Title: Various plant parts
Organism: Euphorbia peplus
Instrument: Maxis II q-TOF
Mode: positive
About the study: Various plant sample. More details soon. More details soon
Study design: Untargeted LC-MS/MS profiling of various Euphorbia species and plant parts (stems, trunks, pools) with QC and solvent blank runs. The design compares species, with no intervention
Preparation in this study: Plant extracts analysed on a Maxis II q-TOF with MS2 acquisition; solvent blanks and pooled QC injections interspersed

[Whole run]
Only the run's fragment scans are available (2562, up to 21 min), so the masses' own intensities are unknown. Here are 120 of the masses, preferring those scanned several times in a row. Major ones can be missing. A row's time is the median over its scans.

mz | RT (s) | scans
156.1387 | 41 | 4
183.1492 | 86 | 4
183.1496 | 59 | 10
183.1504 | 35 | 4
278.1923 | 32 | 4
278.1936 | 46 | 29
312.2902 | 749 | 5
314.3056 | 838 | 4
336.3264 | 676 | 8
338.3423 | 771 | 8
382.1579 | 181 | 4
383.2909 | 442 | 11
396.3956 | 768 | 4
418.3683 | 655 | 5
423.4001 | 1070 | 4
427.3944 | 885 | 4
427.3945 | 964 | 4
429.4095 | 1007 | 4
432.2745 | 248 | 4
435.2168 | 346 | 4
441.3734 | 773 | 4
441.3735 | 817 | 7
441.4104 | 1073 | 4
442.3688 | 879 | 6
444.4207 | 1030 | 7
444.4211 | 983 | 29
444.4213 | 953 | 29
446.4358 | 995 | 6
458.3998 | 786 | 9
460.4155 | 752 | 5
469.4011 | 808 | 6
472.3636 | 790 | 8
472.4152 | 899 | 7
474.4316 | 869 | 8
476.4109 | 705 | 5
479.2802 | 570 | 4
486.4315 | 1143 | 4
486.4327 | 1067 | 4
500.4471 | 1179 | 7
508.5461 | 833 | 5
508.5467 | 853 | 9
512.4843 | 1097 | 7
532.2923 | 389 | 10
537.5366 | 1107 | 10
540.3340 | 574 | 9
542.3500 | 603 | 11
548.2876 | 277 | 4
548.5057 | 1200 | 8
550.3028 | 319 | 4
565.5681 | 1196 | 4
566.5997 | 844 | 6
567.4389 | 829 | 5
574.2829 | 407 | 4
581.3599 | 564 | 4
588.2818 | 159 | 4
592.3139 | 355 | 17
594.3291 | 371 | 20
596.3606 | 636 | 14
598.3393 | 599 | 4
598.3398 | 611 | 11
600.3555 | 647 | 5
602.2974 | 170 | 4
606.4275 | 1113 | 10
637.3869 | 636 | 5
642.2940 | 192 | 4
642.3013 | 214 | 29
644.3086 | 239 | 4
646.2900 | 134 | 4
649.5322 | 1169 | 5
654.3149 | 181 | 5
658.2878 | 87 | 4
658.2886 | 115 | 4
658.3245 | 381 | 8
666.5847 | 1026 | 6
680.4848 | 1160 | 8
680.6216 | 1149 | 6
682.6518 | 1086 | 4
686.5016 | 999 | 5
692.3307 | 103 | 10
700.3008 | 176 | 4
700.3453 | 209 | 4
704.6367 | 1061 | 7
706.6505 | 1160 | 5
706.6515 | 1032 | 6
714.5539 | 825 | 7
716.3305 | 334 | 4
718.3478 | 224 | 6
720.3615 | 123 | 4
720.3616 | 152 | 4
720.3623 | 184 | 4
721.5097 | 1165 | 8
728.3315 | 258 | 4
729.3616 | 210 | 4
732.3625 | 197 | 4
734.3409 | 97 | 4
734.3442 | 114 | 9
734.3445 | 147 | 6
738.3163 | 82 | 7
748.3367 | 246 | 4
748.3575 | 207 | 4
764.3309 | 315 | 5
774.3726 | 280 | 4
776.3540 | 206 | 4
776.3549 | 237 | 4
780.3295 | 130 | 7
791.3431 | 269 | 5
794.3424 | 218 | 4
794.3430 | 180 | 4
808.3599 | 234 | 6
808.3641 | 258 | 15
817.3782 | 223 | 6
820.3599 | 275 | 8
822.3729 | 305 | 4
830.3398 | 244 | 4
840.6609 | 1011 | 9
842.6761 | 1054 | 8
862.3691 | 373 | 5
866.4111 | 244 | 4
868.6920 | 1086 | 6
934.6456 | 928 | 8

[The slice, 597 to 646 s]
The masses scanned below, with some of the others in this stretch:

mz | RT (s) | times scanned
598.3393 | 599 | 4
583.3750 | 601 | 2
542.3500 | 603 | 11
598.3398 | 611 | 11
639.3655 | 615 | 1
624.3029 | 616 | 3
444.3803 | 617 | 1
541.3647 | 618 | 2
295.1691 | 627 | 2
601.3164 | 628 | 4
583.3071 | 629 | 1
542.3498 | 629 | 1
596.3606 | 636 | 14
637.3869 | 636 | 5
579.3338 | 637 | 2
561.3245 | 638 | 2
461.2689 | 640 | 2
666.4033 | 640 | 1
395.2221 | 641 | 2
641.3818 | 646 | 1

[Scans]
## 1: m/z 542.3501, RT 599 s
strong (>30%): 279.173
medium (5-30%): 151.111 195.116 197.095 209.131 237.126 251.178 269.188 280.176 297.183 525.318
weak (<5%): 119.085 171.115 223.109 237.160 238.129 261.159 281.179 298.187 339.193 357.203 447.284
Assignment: Best ion formula, uncertain: C32H48NO6+. This scan alone may not settle the call.

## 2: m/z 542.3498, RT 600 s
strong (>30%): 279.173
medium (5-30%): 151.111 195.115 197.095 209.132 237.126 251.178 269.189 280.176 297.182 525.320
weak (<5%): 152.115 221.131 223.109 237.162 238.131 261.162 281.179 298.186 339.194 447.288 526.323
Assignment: Ion C32H48NO6+, likely [M+NH4]+ of C32H44O6; structure open. This scan alone may not settle the call.

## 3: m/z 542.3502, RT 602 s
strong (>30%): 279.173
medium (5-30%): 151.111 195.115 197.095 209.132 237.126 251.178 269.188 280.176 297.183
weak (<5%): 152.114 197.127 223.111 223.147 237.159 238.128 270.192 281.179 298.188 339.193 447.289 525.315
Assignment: Ion C32H48NO6+, likely [M+NH4]+ of C32H44O6; structure open. This scan alone may not settle the call.

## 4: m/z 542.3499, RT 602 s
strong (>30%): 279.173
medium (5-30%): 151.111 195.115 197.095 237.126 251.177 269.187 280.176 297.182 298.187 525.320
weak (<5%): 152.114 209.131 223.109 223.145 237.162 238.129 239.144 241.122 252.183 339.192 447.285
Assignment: Ion C32H48NO6+, likely [M+NH4]+ of C32H44O6; structure open. This scan alone may not settle the call.

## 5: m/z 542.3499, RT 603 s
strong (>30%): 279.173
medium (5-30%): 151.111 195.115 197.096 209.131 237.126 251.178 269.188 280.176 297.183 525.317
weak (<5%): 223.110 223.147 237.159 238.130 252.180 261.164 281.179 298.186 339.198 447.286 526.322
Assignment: Ion C32H48NO6+, likely [M+NH4]+ of C32H44O6; structure open. This scan alone may not settle the call.

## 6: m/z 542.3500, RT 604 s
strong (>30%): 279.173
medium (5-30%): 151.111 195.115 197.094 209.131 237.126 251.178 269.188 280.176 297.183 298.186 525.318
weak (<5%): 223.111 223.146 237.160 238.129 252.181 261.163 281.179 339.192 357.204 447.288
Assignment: Ion C32H48NO6+, likely [M+NH4]+ of C32H44O6; structure open. This scan alone may not settle the call.

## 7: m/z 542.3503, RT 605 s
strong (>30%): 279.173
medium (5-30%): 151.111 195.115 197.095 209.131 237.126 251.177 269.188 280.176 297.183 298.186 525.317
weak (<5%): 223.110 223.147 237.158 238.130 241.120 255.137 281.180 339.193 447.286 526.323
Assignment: Best ion formula, uncertain: C32H48NO6+. This scan alone may not settle the call.

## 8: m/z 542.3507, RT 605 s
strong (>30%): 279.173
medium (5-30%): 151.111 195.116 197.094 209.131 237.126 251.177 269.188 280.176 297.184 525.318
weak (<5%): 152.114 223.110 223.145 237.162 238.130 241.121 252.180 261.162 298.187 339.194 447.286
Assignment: Best ion formula, uncertain: C32H48NO6+. This scan alone may not settle the call.

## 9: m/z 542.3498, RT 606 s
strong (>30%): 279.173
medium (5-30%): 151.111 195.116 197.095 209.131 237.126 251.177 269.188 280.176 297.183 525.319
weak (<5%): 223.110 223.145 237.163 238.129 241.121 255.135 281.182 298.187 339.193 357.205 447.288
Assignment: Best ion formula, uncertain: C32H48NO6+. This scan alone may not settle the call.

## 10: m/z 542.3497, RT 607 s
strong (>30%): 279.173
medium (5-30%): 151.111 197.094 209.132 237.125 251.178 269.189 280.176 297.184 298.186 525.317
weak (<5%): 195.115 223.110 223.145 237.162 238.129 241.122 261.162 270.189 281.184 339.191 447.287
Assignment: Best ion formula, uncertain: C32H48NO6+. This scan alone may not settle the call.

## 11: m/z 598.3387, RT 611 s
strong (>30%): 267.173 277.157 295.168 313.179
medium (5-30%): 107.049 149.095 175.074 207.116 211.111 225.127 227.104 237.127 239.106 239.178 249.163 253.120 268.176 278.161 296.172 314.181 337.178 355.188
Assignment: Assigned ions: 295.168 C20H23O2+, 277.157 C20H21O+, 267.173 C19H23O+. Ion C34H48NO8+, likely [M+NH4]+ of C34H44O8; structure open. Likely class: Prenol lipids.

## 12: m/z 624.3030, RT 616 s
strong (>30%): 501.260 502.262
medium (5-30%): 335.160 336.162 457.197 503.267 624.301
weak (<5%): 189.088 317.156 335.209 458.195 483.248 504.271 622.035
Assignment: Tentative formulas, best first: C31H46NO12+ 0.12.

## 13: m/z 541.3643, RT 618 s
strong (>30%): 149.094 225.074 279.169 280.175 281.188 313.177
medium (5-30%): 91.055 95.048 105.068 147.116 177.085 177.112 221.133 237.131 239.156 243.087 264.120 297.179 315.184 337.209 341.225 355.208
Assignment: Tentative formulas, best first: C32H49N2O5+ 0.14.

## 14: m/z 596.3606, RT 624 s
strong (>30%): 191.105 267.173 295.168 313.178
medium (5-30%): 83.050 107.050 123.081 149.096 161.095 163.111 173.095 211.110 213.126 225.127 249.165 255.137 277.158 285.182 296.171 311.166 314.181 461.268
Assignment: Fragments: 313.178 C20H25O3+, 295.168 C20H23O2+, 277.158 C20H21O+, 267.173 C19H23O+, 191.105 C12H15O2+, 149.096 C10H13O+. Best ion formula, uncertain: C35H50NO7+.

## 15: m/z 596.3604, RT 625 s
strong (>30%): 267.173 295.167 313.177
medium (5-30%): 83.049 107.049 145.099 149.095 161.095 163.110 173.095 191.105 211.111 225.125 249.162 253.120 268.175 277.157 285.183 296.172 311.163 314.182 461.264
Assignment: Fragment formulas: 313.177 C20H25O3+, 295.167 C20H23O2+, 267.173 C19H23O+. Best ion formula, uncertain: C35H50NO7+.

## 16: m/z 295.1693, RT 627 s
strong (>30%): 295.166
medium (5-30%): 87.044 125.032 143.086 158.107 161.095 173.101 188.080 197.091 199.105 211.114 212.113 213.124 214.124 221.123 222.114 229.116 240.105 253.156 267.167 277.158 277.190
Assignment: Peaks explained: 253.156 C18H21O+, 161.095 C11H13O+, 87.044 C4H7O2+. Best ion formula, uncertain: C20H23O2+.

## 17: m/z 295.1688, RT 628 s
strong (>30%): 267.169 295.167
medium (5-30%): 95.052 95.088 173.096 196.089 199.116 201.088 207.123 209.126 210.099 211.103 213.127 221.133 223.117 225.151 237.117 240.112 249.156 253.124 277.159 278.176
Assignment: Best ion formula, uncertain: C20H23O2+.

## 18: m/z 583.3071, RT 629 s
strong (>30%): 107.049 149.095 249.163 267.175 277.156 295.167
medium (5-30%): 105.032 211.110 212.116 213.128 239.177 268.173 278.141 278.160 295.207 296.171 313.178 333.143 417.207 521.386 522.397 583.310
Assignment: Tentative formulas, best first: C25H47N2O13+ 0.22.

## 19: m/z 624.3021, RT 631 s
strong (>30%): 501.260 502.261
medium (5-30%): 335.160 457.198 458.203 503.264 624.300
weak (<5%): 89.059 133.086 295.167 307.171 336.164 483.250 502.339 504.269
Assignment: Tentative formulas, best first: C31H46NO12+ 0.13.

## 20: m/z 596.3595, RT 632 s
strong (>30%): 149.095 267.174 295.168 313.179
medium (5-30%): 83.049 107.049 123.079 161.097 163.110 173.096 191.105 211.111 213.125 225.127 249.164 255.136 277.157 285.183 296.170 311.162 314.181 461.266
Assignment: Best ion formula, uncertain: C35H50NO7+.

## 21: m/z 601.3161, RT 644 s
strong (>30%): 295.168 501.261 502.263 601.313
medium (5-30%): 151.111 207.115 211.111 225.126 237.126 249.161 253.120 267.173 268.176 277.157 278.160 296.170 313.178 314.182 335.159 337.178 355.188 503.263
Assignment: Best ion formula, uncertain: C35H46NaO7+.

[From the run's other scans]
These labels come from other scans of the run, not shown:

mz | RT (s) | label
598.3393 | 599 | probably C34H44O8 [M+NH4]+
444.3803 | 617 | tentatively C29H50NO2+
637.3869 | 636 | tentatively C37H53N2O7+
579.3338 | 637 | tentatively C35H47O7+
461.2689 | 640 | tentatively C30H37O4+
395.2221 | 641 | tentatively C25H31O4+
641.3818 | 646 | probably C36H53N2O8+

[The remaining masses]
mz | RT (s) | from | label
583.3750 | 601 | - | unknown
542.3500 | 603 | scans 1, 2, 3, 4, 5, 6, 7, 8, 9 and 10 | probably C32H44O6 [M+NH4]+
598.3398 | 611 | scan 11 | probably C34H44O8 [M+NH4]+
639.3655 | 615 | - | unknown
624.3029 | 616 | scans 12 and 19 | unknown
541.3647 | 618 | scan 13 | unknown
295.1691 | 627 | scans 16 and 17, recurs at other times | tentatively C20H23O2+ (perhaps background, or a peak's tail)
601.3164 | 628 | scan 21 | tentatively C35H46NaO7+
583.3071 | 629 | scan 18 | unknown
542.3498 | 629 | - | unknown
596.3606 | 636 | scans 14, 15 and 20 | tentatively C35H50NO7+
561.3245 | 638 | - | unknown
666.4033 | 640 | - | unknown